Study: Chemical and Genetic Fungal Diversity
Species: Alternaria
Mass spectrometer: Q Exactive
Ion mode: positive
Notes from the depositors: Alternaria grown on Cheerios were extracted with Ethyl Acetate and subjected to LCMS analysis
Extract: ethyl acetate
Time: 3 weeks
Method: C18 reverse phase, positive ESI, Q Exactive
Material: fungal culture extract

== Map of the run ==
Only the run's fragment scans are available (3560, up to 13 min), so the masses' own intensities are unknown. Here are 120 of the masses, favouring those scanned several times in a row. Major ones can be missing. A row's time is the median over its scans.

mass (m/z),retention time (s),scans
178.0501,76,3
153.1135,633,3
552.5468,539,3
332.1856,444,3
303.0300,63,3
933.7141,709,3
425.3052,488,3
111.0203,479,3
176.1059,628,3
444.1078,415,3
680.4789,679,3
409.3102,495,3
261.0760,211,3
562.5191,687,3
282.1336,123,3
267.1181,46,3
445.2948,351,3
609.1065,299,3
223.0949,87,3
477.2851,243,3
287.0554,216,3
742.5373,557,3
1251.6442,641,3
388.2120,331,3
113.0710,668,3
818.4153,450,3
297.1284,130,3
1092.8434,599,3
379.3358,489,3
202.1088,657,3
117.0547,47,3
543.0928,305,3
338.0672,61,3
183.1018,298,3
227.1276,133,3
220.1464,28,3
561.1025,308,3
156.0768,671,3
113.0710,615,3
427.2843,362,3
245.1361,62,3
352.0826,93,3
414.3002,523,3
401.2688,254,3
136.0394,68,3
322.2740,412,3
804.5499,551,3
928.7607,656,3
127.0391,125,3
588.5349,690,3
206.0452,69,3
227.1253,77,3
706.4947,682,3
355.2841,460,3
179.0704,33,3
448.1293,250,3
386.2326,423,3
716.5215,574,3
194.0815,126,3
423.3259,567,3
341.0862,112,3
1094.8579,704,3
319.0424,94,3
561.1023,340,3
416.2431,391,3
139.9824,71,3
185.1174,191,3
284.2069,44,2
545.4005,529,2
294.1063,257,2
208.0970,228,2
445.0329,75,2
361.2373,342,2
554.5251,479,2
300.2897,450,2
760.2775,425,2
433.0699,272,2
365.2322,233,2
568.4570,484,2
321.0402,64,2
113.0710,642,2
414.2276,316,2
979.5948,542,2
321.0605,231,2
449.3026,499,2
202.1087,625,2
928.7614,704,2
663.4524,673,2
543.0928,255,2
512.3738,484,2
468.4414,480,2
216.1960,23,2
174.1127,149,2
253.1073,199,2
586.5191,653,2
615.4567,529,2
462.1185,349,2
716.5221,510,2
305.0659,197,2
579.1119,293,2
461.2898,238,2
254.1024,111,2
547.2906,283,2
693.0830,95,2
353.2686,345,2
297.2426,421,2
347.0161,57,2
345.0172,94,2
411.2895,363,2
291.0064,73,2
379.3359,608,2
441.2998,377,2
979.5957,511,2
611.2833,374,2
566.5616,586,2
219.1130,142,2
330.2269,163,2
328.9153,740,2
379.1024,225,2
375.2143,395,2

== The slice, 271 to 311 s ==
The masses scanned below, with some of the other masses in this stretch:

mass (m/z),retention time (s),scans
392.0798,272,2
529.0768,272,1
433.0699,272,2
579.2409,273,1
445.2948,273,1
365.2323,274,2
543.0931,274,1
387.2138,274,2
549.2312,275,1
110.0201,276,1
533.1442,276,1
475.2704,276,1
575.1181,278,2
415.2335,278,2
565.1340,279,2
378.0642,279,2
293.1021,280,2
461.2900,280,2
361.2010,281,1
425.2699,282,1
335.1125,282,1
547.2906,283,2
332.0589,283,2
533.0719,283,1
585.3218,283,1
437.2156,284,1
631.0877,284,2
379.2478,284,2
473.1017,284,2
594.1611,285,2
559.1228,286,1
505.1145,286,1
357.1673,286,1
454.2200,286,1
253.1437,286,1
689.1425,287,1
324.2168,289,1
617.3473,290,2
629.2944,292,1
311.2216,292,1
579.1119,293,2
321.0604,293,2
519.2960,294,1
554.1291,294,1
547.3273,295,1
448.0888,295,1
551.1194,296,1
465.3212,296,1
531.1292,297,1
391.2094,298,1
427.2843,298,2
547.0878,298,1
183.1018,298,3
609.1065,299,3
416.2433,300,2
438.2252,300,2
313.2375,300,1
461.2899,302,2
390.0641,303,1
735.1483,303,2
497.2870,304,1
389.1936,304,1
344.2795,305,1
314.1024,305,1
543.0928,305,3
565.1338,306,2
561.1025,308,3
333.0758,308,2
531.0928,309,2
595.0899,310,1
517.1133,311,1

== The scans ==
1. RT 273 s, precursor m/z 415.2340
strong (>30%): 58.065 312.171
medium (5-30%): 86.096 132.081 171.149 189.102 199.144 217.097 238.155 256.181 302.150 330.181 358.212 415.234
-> Level 2: Tentoxin | C22H30N4O4 | [M+H]+ | CC(C)CC1NC(=O)C(C)N(C)C(=O)CNC(=O)C(=Cc2ccccc2)N(C)C1=O Regioisomers cannot be ruled out by MS2.
Peak assignments: m/z 415.234 C22H31N4O4+ (precursor); m/z 358.212 C20H28N3O3+ loss of C2H3NO; m/z 330.181 C18H24N3O3+ loss of C4H7NO; m/z 312.171 C18H22N3O2+; m/z 302.150 C16H20N3O3+; m/z 256.181 C16H22N3+; m/z 238.155 C12H20N3O2+; m/z 217.097 C12H13N2O2+; m/z 199.144 C10H19N2O2+; m/z 189.102 C11H13N2O+; m/z 171.149 C9H19N2O+; m/z 132.081 C9H10N+; m/z 86.096 C5H12N+; m/z 58.065 C3H8N+

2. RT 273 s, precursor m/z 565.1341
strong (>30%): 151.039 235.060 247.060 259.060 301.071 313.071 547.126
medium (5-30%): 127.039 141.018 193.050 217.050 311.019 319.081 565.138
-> Ion C29H25O12+, likely [M+H]+ of C29H24O12; structure open.
Peak assignments: m/z 565.138 C29H25O12+ (precursor); m/z 319.081 C16H15O7+; m/z 313.071 C17H13O6+; m/z 301.071 C16H13O6+; m/z 259.060 C14H11O5+; m/z 247.060 C13H11O5+; m/z 235.060 C12H11O5+; m/z 217.050 C12H9O4+; m/z 193.050 C10H9O4+; m/z 151.039 C8H7O3+; m/z 141.018 C6H5O4+; m/z 127.039 C6H7O3+

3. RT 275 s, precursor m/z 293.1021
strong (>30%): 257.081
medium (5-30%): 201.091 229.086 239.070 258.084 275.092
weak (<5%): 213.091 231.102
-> Neutral formula C15H16O6 ([M+H]+); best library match Altenuene, SMILES COc1cc(O)c2c(c1)C1=CC(O)C(O)CC1(C)OC2=O. No standard was run, so an isomer is possible.
Peak assignments: m/z 275.092 C15H15O5+ loss of H2O; m/z 257.081 C15H13O4+ loss of 2 H2O; m/z 239.070 C15H11O3+ loss of 3 H2O; m/z 231.102 C14H15O3+ loss of CH2O3; m/z 229.086 C14H13O3+ loss of CH2O2 + H2O; m/z 213.091 C14H13O2+ loss of CH4O4; m/z 201.091 C13H13O2+ loss of C2H4O4

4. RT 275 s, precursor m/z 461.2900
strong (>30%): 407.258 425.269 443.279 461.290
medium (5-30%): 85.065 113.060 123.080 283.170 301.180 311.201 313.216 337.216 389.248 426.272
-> Composition C27H41O6+; not identified further.
Peak assignments: m/z 461.290 C27H41O6+ (precursor); m/z 443.279 C27H39O5+ loss of H2O; m/z 425.269 C27H37O4+ loss of 2 H2O; m/z 407.258 C27H35O3+ loss of 3 H2O; m/z 389.248 C27H33O2+; m/z 313.216 C21H29O2+; m/z 311.201 C21H27O2+; m/z 301.180 C19H25O3+; m/z 283.170 C19H23O2+; m/z 123.080 C8H11O+; m/z 113.060 C6H9O2+; m/z 85.065 C5H9O+

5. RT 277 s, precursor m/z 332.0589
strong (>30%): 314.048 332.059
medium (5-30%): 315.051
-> Tentative composition C16H14NO5S+.
Peak assignments: m/z 332.059 C16H14NO5S+ (precursor); m/z 314.048 C16H12NO4S+ loss of H2O
Structure candidates for C16H13NO5S [M+H]+, most likely first: Altenusinoide B, COc1cc(O)c(C(=O)O)c(-c2cc(O)c3ncsc3c2C)c1 (0.17); Altenusinoide A, COc1cc(O)c(C(=O)O)c(-c2c(C)cc(O)c3ncsc23)c1 (0.10); other (0.73)

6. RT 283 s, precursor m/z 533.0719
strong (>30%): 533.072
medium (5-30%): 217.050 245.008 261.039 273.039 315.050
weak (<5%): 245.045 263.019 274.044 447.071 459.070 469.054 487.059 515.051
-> Ion C27H17O12+, likely [M+H]+ of C27H16O12; structure open.
Peak assignments: m/z 533.072 C27H17O12+ (precursor); m/z 459.070 C25H15O9+ loss of C2H2O3; m/z 447.071 C24H15O9+ loss of C3H2O3; m/z 315.050 C16H11O7+; m/z 273.039 C14H9O6+; m/z 263.019 C12H7O7+; m/z 261.039 C13H9O6+; m/z 245.045 C13H9O5+; m/z 217.050 C12H9O4+

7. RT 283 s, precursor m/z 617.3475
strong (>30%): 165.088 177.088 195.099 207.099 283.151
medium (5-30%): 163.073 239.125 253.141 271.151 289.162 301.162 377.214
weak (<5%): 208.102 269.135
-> Tentative composition C23H45N12O8+.
Peak assignments: m/z 377.214 C14H29N6O6+; m/z 301.162 C11H21N6O4+; m/z 289.162 C10H21N6O4+; m/z 283.151 C11H19N6O3+; m/z 271.151 C10H19N6O3+; m/z 269.135 C10H17N6O3+; m/z 253.141 C10H17N6O2+; m/z 239.125 C9H15N6O2+; m/z 207.099 C8H11N6O+; m/z 195.099 C7H11N6O+; m/z 177.088 C7H9N6+; m/z 165.088 C6H9N6+; m/z 163.073 C6H7N6+
Structure candidates for C23H44N12O8 [M+H]+, most likely first: COCN(COC)c1nc(NCNc2nc(N(COC)COC)nc(N(COC)COC)n2)nc(N(COC)COC)n1 (0.21); other (0.79)

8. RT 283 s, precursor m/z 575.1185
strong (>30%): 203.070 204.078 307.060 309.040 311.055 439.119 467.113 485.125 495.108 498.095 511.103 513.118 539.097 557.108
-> Ion C30H23O12+, likely [M+H]+ of C30H22O12; structure open.
Peak assignments: m/z 557.108 C30H21O11+ loss of H2O; m/z 539.097 C30H19O10+ loss of 2 H2O; m/z 513.118 C29H21O9+ loss of CH2O3; m/z 511.103 C29H19O9+ loss of CH2O2 + H2O; m/z 498.095 C28H18O9+•; m/z 495.108 C29H19O8+ loss of CH4O4; m/z 485.125 C28H21O8+ loss of C2H2O4; m/z 467.113 C28H19O7+; m/z 439.119 C27H19O6+; m/z 311.055 C17H11O6+; m/z 309.040 C17H9O6+; m/z 307.060 C18H11O5+; m/z 204.078 C12H12O3+•; m/z 203.070 C12H11O3+

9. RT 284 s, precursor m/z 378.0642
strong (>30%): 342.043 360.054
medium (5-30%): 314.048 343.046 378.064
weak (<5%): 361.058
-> Tentative composition C17H16NO7S+.
Peak assignments: m/z 378.064 C17H16NO7S+ (precursor); m/z 360.054 C17H14NO6S+ loss of H2O; m/z 342.043 C17H12NO5S+ loss of 2 H2O; m/z 314.048 C16H12NO4S+ loss of CH2O2 + H2O

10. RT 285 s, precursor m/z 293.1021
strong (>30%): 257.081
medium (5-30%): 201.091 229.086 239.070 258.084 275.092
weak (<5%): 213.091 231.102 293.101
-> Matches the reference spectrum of Altenuene. Formula C15H16O6, ion [M+H]+, structure COc1cc(O)c2c(c1)C1=CC(O)C(O)CC1(C)OC2=O.
Peak assignments: m/z 293.101 C15H17O6+ (precursor); m/z 275.092 C15H15O5+ loss of H2O; m/z 257.081 C15H13O4+ loss of 2 H2O; m/z 239.070 C15H11O3+ loss of 3 H2O; m/z 231.102 C14H15O3+ loss of CH2O3; m/z 229.086 C14H13O3+ loss of CH2O2 + H2O; m/z 213.091 C14H13O2+ loss of CH4O4; m/z 201.091 C13H13O2+ loss of C2H4O4

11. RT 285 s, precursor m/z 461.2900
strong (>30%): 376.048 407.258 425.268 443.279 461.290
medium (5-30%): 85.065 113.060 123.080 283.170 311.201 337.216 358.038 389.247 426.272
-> Composition C27H41O6+; not identified further.
Peak assignments: m/z 461.290 C27H41O6+ (precursor); m/z 443.279 C27H39O5+ loss of H2O; m/z 425.268 C27H37O4+ loss of 2 H2O; m/z 407.258 C27H35O3+ loss of 3 H2O; m/z 389.247 C27H33O2+; m/z 311.201 C21H27O2+; m/z 283.170 C19H23O2+; m/z 123.080 C8H11O+; m/z 113.060 C6H9O2+; m/z 85.065 C5H9O+

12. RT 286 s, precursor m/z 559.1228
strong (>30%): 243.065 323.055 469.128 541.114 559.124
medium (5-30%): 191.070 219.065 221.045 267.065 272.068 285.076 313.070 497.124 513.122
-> Composition C30H23O11+; not identified further.
Peak assignments: m/z 559.124 C30H23O11+ (precursor); m/z 541.114 C30H21O10+ loss of H2O; m/z 497.124 C29H21O8+ loss of CH2O3; m/z 469.128 C28H21O7+ loss of C2H2O4; m/z 323.055 C18H11O6+; m/z 313.070 C17H13O6+; m/z 285.076 C16H13O5+; m/z 272.068 C15H12O5+•; m/z 267.065 C16H11O4+; m/z 243.065 C14H11O4+; m/z 221.045 C11H9O5+; m/z 219.065 C12H11O4+; m/z 191.070 C11H11O3+

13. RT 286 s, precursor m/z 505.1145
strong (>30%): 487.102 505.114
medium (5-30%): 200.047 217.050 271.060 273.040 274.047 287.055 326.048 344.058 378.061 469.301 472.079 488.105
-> Formula only (level 4): ion C18H15F2N10O6+; adduct uncertain.
Peak assignments: m/z 505.114 C18H15F2N10O6+ (precursor); m/z 487.102 C18H13F2N10O5+ loss of H2O; m/z 472.079 C17H10F2N10O5+•; m/z 378.061 C13H9FN7O6+; m/z 344.058 C15H8F2N5O3+

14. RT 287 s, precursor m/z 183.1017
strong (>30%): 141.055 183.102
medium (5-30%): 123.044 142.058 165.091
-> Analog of 2-Methyl-5-(prop-1-en-2-yl)cyclohex-3-enone (C=C(C)C1C=CC(C)C(=O)C1); mass difference +31.9898, +O2. (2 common, 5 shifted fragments) Formula C10H14O3, [M+H]+. Most simply two more oxygens, position undetermined. The link is tentative.
Peak assignments: m/z 183.102 C10H15O3+ (precursor); m/z 165.091 C10H13O2+ loss of H2O; m/z 141.055 C7H9O3+ loss of C3H6; m/z 123.044 C7H7O2+ loss of C3H8O

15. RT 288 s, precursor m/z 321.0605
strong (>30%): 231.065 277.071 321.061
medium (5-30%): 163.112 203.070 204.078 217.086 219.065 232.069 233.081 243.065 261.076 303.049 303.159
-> [M+H]+ of C15H12O8; a weak lead is alternarian acid, COc1cc(O)c(C(=O)O)c(-c2c(C)cc(C(=O)O)oc2=O)c1 or something close to it.
Peak assignments: m/z 321.061 C15H13O8+ (precursor); m/z 303.049 C15H11O7+ loss of H2O; m/z 277.071 C14H13O6+ loss of CO2; m/z 243.065 C14H11O4+ loss of CH2O4; m/z 233.081 C13H13O4+ loss of C2O4; m/z 231.065 C13H11O4+ loss of C2H2O4; m/z 219.065 C12H11O4+; m/z 203.070 C12H11O3+
Structure candidates for C15H12O8 [M+H]+, most likely first: alternarian acid, COc1cc(O)c(C(=O)O)c(-c2c(C)cc(C(=O)O)oc2=O)c1 (0.10); Alternatain B, COc1cc(O)c(C(=O)O)c(-c2cc(=O)oc(C(=O)O)c2C)c1 (0.05); other (0.85)

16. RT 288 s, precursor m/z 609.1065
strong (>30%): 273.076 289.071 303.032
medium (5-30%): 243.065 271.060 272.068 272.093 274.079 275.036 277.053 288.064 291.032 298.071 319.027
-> Ion C30H25O12S+, likely [M+H]+ of C30H24O12S; structure open.
Peak assignments: m/z 319.027 C15H11O6S+; m/z 303.032 C15H11O5S+; m/z 291.032 C14H11O5S+; m/z 289.071 C15H13O6+; m/z 277.053 C14H13O4S+; m/z 273.076 C15H13O5+; m/z 272.068 C15H12O5+•; m/z 271.060 C15H11O5+; m/z 243.065 C14H11O4+

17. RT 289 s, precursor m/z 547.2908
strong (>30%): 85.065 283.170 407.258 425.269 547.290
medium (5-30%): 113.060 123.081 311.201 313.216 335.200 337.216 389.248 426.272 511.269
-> Tentative composition C30H43O9+.
Peak assignments: m/z 547.290 C30H43O9+ (precursor); m/z 511.269 C30H39O7+ loss of 2 H2O; m/z 425.269 C27H37O4+; m/z 407.258 C27H35O3+; m/z 389.248 C27H33O2+; m/z 337.216 C23H29O2+; m/z 335.200 C23H27O2+; m/z 313.216 C21H29O2+; m/z 311.201 C21H27O2+; m/z 283.170 C19H23O2+; m/z 123.081 C8H11O+; m/z 113.060 C6H9O2+; m/z 85.065 C5H9O+

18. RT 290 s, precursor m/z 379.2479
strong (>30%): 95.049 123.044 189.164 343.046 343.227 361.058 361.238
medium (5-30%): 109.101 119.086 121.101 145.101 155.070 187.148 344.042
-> Ion C22H35O5+, likely [M+H]+ of C22H34O5; structure open.
Peak assignments: m/z 361.238 C22H33O4+ loss of H2O; m/z 343.227 C22H31O3+ loss of 2 H2O; m/z 189.164 C14H21+; m/z 187.148 C14H19+; m/z 155.070 C8H11O3+; m/z 145.101 C11H13+; m/z 123.044 C7H7O2+; m/z 121.101 C9H13+; m/z 119.086 C9H11+; m/z 109.101 C8H13+; m/z 95.049 C6H7O+

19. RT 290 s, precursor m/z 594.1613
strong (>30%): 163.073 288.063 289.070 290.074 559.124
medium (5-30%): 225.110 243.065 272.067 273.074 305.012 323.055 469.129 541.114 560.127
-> Composition C30H28NO12+; not identified further.
Peak assignments: m/z 559.124 C30H23O11+ loss of H2O + NH3; m/z 541.114 C30H21O10+ loss of 2 H2O + NH3; m/z 469.129 C28H21O7+; m/z 323.055 C18H11O6+; m/z 289.070 C15H13O6+; m/z 288.063 C15H12O6+•; m/z 272.067 C15H12O5+•; m/z 243.065 C14H11O4+

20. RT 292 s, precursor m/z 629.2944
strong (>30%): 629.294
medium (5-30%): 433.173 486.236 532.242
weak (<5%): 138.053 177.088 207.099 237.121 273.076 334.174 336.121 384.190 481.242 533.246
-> Ion C33H42N4NaO7+, likely [M+Na]+ of C33H42N4O7; structure open.
Peak assignments: m/z 629.294 C33H42N4NaO7+ (precursor); m/z 532.242 C28H35N3NaO6+ loss of C5H7NO; m/z 486.236 C27H33N3NaO4+; m/z 481.242 C24H34N4NaO5+; m/z 384.190 C19H27N3NaO4+; m/z 336.121 C18H19NNaO4+; m/z 334.174 C15H25N3NaO4+; m/z 273.076 C15H13O5+; m/z 237.121 C10H18N2NaO3+; m/z 207.099 C10H16NaO3+; m/z 177.088 C9H14NaO2+; m/z 138.053 C5H9NNaO2+

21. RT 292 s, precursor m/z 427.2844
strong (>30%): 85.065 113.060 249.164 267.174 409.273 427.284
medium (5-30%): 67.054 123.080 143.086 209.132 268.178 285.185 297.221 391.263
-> Composition C27H39O4+; not identified further.
Peak assignments: m/z 427.284 C27H39O4+ (precursor); m/z 409.273 C27H37O3+ loss of H2O; m/z 391.263 C27H35O2+ loss of 2 H2O; m/z 297.221 C21H29O+; m/z 285.185 C19H25O2+; m/z 267.174 C19H23O+; m/z 249.164 C19H21+; m/z 209.132 C16H17+; m/z 143.086 C11H11+; m/z 123.080 C8H11O+; m/z 113.060 C6H9O2+; m/z 85.065 C5H9O+; m/z 67.054 C5H7+

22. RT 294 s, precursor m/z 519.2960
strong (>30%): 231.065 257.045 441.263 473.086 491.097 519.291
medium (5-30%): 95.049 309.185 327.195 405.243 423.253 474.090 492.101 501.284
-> Tentative composition C29H43O8+.
Peak assignments: m/z 519.291 C29H43O8+ (precursor); m/z 501.284 C29H41O7+ loss of H2O; m/z 441.263 C27H37O5+ loss of C2H6O3; m/z 423.253 C27H35O4+; m/z 405.243 C27H33O3+; m/z 327.195 C21H27O3+; m/z 309.185 C21H25O2+; m/z 257.045 C14H9O5+; m/z 231.065 C13H11O4+; m/z 95.049 C6H7O+

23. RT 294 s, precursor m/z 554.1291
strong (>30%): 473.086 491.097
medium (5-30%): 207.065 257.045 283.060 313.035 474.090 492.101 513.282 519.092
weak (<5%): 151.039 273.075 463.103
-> Ion C27H24NO12+, likely [M+NH4]+ of C27H20O12; structure open.
Peak assignments: m/z 519.092 C27H19O11+ loss of H2O + NH3; m/z 491.097 C26H19O10+ loss of CH5NO2; m/z 473.086 C26H17O9+; m/z 463.103 C25H19O9+ loss of C2H5NO3; m/z 313.035 C16H9O7+; m/z 283.060 C16H11O5+; m/z 273.075 C15H13O5+; m/z 257.045 C14H9O5+; m/z 207.065 C11H11O4+; m/z 151.039 C8H7O3+

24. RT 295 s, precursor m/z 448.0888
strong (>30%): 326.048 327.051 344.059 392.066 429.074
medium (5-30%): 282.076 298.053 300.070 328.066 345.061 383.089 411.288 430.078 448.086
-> Ion C21H20ClFN3O3S+, likely [M+H]+ of C21H19ClFN3O3S; structure open.
Peak assignments: m/z 448.086 C21H20ClFN3O3S+ (precursor); m/z 344.059 C20H11ClN3O+; m/z 328.066 C17H12ClFN3O+; m/z 298.053 C16H12NO3S+; m/z 282.076 C13H15ClN2O3+•
Structure candidates for C21H19ClFN3O3S [M+H]+, most likely first: CC(CS(C)=O)NC(=O)c1cc(-c2ccc(Cl)cc2)nn(-c2cccc(F)c2)c1=O (0.41); other (0.59)

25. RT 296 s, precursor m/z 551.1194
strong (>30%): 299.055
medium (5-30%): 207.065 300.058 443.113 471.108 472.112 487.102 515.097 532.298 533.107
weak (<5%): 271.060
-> Ion C28H23O12+, likely [M+H]+ of C28H22O12; structure open.
Peak assignments: m/z 533.107 C28H21O11+ loss of H2O; m/z 515.097 C28H19O10+ loss of 2 H2O; m/z 487.102 C27H19O9+ loss of CH2O2 + H2O; m/z 471.108 C27H19O8+ loss of CH4O4; m/z 443.113 C26H19O7+; m/z 299.055 C16H11O6+; m/z 271.060 C15H11O5+; m/z 207.065 C11H11O4+

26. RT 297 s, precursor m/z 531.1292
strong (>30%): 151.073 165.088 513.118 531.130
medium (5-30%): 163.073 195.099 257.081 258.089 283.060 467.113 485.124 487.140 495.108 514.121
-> Ion C29H23O10+, likely [M+H]+ of C29H22O10; structure open.
Peak assignments: m/z 531.130 C29H23O10+ (precursor); m/z 513.118 C29H21O9+ loss of H2O; m/z 495.108 C29H19O8+ loss of 2 H2O; m/z 487.140 C28H23O8+ loss of CO2; m/z 485.124 C28H21O8+ loss of CH2O2; m/z 467.113 C28H19O7+ loss of CH2O2 + H2O; m/z 283.060 C16H11O5+; m/z 257.081 C15H13O4+

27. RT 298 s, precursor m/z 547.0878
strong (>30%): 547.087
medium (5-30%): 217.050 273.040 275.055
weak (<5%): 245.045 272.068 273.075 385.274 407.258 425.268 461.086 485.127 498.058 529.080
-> Ion C28H19O12+, likely [M+H]+ of C28H18O12; structure open.
Peak assignments: m/z 547.087 C28H19O12+ (precursor); m/z 498.058 C27H14O10+•; m/z 461.086 C25H17O9+ loss of C3H2O3; m/z 275.055 C14H11O6+; m/z 273.040 C14H9O6+; m/z 272.068 C15H12O5+•; m/z 245.045 C13H9O5+; m/z 217.050 C12H9O4+

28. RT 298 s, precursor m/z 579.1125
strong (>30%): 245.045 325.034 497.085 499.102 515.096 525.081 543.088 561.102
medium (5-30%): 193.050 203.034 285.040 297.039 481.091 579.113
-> Ion C29H23O13+, likely [M+H]+ of C29H22O13; structure open.
Peak assignments: m/z 579.113 C29H23O13+ (precursor); m/z 561.102 C29H21O12+ loss of H2O; m/z 525.081 C29H17O10+ loss of 3 H2O; m/z 515.096 C28H19O10+ loss of CH2O2 + H2O; m/z 499.102 C28H19O9+ loss of CH4O4; m/z 497.085 C28H17O9+; m/z 481.091 C28H17O8+; m/z 325.034 C17H9O7+; m/z 297.039 C16H9O6+; m/z 285.040 C15H9O6+; m/z 245.045 C13H9O5+; m/z 203.034 C11H7O4+; m/z 193.050 C10H9O4+

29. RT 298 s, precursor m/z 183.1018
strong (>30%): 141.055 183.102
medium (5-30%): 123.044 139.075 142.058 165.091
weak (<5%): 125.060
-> Level 3: related to the [M+H]+ ion of 2-Methyl-5-(prop-1-en-2-yl)cyclohex-3-enone, C=C(C)C1C=CC(C)C(=O)C1, with +O2 (+31.9898 Da). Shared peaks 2, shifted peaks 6. Formula C10H14O3, [M+H]+. Suggests two more oxygens. The link is tentative.
Peak assignments: m/z 183.102 C10H15O3+ (precursor); m/z 165.091 C10H13O2+ loss of H2O; m/z 141.055 C7H9O3+ loss of C3H6; m/z 139.075 C8H11O2+ loss of C2H4O; m/z 125.060 C7H9O2+ loss of C3H6O; m/z 123.044 C7H7O2+ loss of C3H8O

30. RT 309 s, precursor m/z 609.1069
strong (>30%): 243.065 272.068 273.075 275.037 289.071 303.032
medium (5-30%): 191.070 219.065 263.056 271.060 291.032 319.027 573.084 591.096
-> Ion C30H25O12S+, likely [M+H]+ of C30H24O12S; structure open.
Peak assignments: m/z 591.096 C30H23O11S+ loss of H2O; m/z 573.084 C30H21O10S+ loss of 2 H2O; m/z 319.027 C15H11O6S+; m/z 303.032 C15H11O5S+; m/z 291.032 C14H11O5S+; m/z 289.071 C15H13O6+; m/z 275.037 C14H11O4S+; m/z 273.075 C15H13O5+; m/z 272.068 C15H12O5+•; m/z 271.060 C15H11O5+; m/z 263.056 C13H11O6+; m/z 243.065 C14H11O4+; m/z 219.065 C12H11O4+; m/z 191.070 C11H11O3+

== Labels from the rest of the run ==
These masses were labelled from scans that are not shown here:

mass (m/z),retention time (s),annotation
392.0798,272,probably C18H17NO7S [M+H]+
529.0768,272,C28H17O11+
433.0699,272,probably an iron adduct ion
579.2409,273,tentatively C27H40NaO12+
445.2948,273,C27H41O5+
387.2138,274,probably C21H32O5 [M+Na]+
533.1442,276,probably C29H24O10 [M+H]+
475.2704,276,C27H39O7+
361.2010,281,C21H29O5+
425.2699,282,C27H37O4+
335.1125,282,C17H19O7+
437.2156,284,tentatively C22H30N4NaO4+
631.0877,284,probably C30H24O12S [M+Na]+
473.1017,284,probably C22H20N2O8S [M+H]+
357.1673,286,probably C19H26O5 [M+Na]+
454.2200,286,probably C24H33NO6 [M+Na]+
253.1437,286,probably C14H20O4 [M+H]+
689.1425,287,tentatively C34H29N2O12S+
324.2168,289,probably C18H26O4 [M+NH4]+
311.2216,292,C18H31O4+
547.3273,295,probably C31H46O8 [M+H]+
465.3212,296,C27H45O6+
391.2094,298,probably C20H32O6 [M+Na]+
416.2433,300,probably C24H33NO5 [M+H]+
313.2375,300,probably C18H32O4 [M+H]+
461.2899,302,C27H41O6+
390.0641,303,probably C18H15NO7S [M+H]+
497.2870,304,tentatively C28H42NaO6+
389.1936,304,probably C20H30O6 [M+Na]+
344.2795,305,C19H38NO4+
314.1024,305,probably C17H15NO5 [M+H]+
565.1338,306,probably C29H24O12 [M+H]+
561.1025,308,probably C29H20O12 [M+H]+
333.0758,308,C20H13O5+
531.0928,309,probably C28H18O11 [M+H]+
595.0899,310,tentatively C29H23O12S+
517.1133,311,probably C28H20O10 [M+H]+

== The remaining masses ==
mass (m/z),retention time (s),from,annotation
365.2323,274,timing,probably [M+H]+ of the molecule that gives 387.2138 (C21H32O5)
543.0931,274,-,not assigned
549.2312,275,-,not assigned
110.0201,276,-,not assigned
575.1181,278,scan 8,probably C30H22O12 [M+H]+
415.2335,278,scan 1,"putatively Tentoxin or an isomer, C22H30N4O4 [M+H]+"
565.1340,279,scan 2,probably C29H24O12 [M+H]+
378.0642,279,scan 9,tentatively C17H16NO7S+
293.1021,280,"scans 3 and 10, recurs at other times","putatively Altenuene, C15H16O6 [M+H]+ (perhaps background, or a peak's tail)"
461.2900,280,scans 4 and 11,C27H41O6+
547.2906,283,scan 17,tentatively C30H43O9+
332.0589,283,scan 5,tentatively C16H14NO5S+
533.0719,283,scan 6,probably C27H16O12 [M+H]+
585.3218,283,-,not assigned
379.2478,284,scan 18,probably C22H34O5 [M+H]+
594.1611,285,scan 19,C30H28NO12+
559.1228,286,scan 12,C30H23O11+
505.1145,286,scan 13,C18H15F2N10O6+
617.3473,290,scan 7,tentatively C23H45N12O8+
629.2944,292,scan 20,probably C33H42N4O7 [M+Na]+
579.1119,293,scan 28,probably C29H22O13 [M+H]+
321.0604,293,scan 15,"tentatively alternarian acid or an isomer, C15H12O8 [M+H]+"
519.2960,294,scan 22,tentatively C29H43O8+
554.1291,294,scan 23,probably C27H20O12 [M+NH4]+
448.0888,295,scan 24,probably C21H19ClFN3O3S [M+H]+
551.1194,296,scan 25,probably C28H22O12 [M+H]+
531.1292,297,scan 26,probably C29H22O10 [M+H]+
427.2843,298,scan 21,C27H39O4+
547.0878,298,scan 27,probably C28H18O12 [M+H]+
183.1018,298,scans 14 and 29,probably C10H14O3 [M+H]+
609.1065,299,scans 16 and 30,probably C30H24O12S [M+H]+
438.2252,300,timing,probably [M+Na]+ of the molecule that gives 416.2433 (C24H33NO5)
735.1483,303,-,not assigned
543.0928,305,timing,probably [M+H-H2O]+ of the molecule that gives 561.1025 (C29H20O12)

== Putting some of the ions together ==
- At 274 s, 2 masses probably come from one molecule, C21H32O5: 387.2138 [M+Na]+ and 365.2323 [M+H]+.
- At 300 s, 2 masses probably come from one molecule, C24H33NO5: 416.2433 [M+H]+ and 438.2252 [M+Na]+.
- At 308 s, 2 masses probably come from one molecule, C29H20O12: 561.1025 [M+H]+ and 543.0928 [M+H-H2O]+.